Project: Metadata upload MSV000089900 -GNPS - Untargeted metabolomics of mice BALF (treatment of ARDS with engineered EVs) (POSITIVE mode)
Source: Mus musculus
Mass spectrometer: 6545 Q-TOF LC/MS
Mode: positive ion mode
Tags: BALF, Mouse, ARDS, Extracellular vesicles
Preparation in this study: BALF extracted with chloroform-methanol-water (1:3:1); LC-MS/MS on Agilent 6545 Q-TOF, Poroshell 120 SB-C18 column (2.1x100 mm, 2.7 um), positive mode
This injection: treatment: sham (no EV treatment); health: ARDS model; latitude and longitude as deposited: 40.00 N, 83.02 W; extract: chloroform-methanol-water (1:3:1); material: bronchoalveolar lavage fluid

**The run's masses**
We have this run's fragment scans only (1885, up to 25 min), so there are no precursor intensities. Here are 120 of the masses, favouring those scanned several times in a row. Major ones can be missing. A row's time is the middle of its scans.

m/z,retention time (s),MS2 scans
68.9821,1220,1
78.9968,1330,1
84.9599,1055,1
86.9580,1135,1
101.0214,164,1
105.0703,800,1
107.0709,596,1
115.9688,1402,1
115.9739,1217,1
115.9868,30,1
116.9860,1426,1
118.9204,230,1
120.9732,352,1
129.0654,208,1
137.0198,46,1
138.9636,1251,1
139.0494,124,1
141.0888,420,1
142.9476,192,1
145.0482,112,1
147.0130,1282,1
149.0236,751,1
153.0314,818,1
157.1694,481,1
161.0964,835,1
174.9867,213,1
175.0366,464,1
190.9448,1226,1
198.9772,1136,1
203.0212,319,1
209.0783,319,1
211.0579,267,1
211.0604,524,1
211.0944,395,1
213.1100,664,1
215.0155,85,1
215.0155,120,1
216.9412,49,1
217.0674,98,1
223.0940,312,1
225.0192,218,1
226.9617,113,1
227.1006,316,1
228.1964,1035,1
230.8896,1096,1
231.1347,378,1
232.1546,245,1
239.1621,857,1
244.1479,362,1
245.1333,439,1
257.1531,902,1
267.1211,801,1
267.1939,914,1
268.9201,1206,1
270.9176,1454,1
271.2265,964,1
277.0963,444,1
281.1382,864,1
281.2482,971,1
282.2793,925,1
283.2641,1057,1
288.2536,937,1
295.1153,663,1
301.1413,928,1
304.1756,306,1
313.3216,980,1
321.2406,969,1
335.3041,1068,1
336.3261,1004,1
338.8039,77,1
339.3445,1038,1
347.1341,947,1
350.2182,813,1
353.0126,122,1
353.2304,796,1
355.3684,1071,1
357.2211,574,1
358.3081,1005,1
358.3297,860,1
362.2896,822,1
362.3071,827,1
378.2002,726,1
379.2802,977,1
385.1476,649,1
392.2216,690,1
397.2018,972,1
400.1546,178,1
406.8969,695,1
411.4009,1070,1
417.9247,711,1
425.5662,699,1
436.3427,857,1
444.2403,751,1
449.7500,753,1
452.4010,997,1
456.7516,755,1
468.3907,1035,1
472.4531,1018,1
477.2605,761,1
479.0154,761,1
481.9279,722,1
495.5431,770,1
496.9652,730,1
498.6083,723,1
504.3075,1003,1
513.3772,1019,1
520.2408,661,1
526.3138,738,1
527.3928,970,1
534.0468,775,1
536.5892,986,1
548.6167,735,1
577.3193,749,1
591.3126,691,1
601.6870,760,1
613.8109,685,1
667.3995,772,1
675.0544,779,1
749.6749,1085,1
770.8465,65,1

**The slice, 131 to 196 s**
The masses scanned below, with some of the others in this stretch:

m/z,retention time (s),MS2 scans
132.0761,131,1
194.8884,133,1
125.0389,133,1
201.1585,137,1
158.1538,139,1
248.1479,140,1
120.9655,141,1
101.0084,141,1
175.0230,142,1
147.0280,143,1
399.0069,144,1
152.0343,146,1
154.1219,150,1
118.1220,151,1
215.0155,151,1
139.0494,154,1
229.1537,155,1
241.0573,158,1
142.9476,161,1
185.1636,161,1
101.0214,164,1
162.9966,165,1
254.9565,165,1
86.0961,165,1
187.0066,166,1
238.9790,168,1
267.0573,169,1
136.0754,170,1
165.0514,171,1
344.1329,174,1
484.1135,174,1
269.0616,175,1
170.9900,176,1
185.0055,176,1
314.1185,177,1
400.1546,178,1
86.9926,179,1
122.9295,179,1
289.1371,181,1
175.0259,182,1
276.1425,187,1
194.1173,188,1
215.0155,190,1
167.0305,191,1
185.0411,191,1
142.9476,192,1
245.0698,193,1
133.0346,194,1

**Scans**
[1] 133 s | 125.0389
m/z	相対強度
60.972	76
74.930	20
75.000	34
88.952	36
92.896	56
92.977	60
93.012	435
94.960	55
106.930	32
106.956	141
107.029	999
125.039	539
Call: Reads as aluminium adduct ion (AlC2H10O4+).

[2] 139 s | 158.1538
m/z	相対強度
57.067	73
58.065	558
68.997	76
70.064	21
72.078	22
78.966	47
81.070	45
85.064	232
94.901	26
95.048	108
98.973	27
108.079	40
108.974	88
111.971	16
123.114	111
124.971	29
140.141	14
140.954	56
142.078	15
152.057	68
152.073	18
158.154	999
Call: Likely formula C9H19NO ([M+H]+, ion C9H20NO+).
Peaks: 158.154: C9H20NO+ (precursor) | 85.064: C5H9O+ (loss of C4H11N) | 81.070: C6H9+ | 58.065: C3H8N+
Ranked candidates for C9H19NO [M+H]+: 2,2,6,6-Tetramethyl-4-piperidinol, CC1(C)CC(O)CC(C)(C)N1 0.38 | not listed 0.62

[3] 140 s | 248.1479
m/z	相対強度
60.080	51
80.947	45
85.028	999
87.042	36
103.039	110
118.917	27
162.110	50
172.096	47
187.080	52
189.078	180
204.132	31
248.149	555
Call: CAR 4:0;O, C11H21NO5, [M+H]+; acylcarnitine by its class-specific fragments.
Peaks: 248.149: C11H22NO5+ (precursor) | 172.096: C8H14NO3+ (loss of C3H8O2) | 162.110: C7H16NO3+ (loss of C4H6O2) | 103.039: C4H7O3+ | 85.028: C4H5O2+ | 60.080: C3H10N+

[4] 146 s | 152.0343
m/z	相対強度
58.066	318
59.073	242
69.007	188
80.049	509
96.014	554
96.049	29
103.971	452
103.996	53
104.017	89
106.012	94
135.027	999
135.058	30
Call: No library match. No formula scored well.

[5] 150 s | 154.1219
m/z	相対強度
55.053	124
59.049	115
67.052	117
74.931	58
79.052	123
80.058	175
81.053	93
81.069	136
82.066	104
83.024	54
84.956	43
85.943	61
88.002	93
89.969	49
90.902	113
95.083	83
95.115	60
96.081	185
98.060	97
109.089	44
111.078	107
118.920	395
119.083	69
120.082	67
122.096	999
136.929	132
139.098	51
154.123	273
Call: Ion formula C9H16NO+; adduct and structure open.
Peaks: 154.123: C9H16NO+ (precursor) | 122.096: C8H12N+ (loss of CH4O) | 120.082: C8H10N+ | 98.060: C5H8NO+ (loss of C4H8) | 96.081: C6H10N+ (loss of C3H6O) | 82.066: C5H8N+ (loss of C4H8O) | 81.069: C6H9+ (loss of C3H7NO) | 59.049: C3H7O+ (loss of C6H9N) | 55.053: C4H7+ (loss of C5H9NO)

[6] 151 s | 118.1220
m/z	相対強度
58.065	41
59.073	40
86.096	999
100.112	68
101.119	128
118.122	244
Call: Ion formula C6H16NO+; adduct and structure open.
Peaks: 118.122: C6H16NO+ (precursor) | 100.112: C6H14N+ (loss of H2O) | 86.096: C5H12N+ (loss of CH4O) | 58.065: C3H8N+ (loss of C3H8O)
Ranked candidates for C6H15NO [M+H]+: N,N-diethylethanamine oxide, CC[N+]([O-])(CC)CC 0.11 | not listed 0.89

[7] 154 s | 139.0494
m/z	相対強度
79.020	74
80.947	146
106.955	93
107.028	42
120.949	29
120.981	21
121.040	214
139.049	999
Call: Likely formula C6H6N2O2 ([M+H]+, ion C6H7N2O2+).

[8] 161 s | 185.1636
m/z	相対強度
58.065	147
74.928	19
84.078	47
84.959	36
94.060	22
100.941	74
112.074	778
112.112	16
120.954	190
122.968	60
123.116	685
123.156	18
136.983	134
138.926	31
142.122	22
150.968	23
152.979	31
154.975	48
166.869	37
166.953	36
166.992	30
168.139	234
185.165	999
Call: Ion formula C10H21N2O+; adduct and structure open.
Peaks: 185.165: C10H21N2O+ (precursor) | 168.139: C10H18NO+ (loss of NH3) | 123.116: C9H15+ (loss of CH6N2O) | 112.074: C6H10NO+ (loss of C4H11N) | 58.065: C3H8N+

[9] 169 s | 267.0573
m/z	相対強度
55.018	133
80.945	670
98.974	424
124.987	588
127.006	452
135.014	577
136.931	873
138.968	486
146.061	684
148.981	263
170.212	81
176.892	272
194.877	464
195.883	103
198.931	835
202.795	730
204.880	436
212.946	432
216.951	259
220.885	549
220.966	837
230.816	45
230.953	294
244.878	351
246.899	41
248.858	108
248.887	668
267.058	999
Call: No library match. No formula scored well. Neutral losses: C5H8O4 to 135.014.

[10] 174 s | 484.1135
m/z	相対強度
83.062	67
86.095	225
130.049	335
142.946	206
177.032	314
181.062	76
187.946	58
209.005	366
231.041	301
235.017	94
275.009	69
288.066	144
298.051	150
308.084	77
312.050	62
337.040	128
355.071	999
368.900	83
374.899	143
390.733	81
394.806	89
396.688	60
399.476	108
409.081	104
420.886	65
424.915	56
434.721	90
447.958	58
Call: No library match. No formula scored well. Neutral losses: C2H5NO2 to 409.081, C5H7NO3 to 355.071.

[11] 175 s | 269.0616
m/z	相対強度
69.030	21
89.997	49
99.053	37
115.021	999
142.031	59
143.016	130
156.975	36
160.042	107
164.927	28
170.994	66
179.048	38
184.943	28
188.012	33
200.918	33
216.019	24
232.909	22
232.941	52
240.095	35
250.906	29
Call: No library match. Tentative formulas, best first: C8H17N2O4S2+, score 0.11.

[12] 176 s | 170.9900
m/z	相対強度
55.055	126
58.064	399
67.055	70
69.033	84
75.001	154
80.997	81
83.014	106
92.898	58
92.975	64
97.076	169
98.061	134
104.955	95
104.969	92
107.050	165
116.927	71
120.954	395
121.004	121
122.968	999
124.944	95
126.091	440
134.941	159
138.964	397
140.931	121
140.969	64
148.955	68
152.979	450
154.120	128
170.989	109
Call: Tentative composition C4H4NaO6+. A better scan would help confirm this. Much of the strong signal is not assigned to this ion.

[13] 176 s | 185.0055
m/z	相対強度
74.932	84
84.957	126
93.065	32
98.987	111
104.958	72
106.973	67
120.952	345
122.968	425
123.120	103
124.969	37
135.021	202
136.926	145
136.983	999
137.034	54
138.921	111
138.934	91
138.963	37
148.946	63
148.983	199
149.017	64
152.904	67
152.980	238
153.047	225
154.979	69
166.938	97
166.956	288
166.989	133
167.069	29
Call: Likely inorganic or metal-containing ion. A better scan would help confirm this.

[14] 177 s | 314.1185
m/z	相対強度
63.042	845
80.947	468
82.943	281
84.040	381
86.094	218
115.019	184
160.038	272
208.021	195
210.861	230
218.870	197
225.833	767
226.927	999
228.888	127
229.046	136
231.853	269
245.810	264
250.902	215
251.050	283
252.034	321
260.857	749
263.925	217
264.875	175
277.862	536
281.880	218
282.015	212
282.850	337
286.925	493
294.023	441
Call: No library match. No formula scored well.

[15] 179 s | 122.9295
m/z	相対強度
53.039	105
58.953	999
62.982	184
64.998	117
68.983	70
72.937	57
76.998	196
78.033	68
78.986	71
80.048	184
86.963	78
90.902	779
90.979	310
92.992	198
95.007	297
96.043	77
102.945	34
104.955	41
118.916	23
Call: Likely inorganic or metal-containing ion.

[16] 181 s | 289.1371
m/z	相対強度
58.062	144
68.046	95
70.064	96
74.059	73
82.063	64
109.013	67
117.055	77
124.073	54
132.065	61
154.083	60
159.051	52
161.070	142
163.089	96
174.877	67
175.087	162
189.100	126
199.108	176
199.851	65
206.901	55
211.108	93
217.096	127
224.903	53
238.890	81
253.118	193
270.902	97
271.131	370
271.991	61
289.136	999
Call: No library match. No formula scored well. Neutral losses: 2 H2O to 253.118.

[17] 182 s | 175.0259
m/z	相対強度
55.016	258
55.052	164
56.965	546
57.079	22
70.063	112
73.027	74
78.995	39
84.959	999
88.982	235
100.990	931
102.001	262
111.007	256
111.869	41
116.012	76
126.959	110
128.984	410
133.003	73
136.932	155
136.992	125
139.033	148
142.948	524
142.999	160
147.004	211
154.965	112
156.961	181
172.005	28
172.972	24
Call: Likely inorganic or metal-containing ion. A better scan would help confirm this.

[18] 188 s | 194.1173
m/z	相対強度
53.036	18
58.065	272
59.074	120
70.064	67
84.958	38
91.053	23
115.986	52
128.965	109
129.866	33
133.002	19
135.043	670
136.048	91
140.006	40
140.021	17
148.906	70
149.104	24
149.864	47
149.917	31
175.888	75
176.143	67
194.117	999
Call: Likely formula C11H15NO2 ([M+H]+, ion C11H16NO2+).
Peaks: 194.117: C11H16NO2+ (precursor) | 135.043: C8H7O2+ (loss of C3H9N) | 70.064: C4H8N+ | 58.065: C3H8N+
Ranked candidates for C11H15NO2 [M+H]+: CNC(C)Cc1cccc(C(=O)O)c1 (in silico) 0.09 | 1,3-Benzodioxolylbutanamine, CCC(N)Cc1ccc2c(c1)OCO2 0.09 | not listed 0.82

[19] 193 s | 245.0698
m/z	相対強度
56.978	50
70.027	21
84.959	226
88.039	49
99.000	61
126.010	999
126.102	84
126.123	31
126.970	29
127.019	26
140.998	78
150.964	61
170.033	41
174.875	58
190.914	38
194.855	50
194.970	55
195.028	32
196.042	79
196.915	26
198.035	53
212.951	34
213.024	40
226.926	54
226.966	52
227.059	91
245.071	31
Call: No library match. Tentative formulas, best first: C8H13N4O3S+, score 0.12.

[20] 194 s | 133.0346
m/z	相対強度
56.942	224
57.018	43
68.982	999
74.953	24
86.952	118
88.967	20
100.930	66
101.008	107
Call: Reads as magnesium adduct ion (MgC3H9O4+).

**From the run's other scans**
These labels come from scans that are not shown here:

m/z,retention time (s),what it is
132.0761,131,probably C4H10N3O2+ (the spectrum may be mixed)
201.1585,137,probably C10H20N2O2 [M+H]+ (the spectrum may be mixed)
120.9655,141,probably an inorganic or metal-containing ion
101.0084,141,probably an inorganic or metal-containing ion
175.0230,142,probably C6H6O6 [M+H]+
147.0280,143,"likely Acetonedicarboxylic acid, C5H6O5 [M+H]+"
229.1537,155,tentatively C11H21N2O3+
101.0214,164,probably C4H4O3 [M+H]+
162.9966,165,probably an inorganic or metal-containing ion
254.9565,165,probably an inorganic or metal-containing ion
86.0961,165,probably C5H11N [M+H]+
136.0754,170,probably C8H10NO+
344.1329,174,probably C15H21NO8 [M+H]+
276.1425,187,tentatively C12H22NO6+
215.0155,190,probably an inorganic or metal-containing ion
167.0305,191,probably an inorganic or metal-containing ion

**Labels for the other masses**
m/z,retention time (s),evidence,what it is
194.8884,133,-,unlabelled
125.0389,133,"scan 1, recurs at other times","probably an aluminium adduct ion (perhaps background, or a peak's tail)"
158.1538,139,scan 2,probably C9H19NO [M+H]+
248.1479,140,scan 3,"CAR 4:0;O, C11H21NO5 [M+H]+"
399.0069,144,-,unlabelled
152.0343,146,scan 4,unlabelled
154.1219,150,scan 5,C9H16NO+
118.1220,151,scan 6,C6H16NO+
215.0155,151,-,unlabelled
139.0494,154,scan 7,probably C6H6N2O2 [M+H]+
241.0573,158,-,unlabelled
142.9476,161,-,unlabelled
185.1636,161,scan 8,C10H21N2O+
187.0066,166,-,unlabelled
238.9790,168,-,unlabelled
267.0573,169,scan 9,unlabelled
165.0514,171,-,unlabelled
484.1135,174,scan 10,unlabelled
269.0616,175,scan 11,unlabelled
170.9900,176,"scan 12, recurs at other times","tentatively C4H4NaO6+ (the spectrum may be mixed) (perhaps background, or a peak's tail)"
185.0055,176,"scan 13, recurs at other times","probably an inorganic or metal-containing ion (perhaps background, or a peak's tail)"
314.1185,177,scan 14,unlabelled
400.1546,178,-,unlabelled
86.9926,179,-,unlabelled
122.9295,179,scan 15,probably an inorganic or metal-containing ion
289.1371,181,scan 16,unlabelled
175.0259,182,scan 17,probably an inorganic or metal-containing ion
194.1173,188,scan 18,probably C11H15NO2 [M+H]+
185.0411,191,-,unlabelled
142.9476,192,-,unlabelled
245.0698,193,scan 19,unlabelled
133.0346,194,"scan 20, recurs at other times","probably a magnesium adduct ion (perhaps background, or a peak's tail)"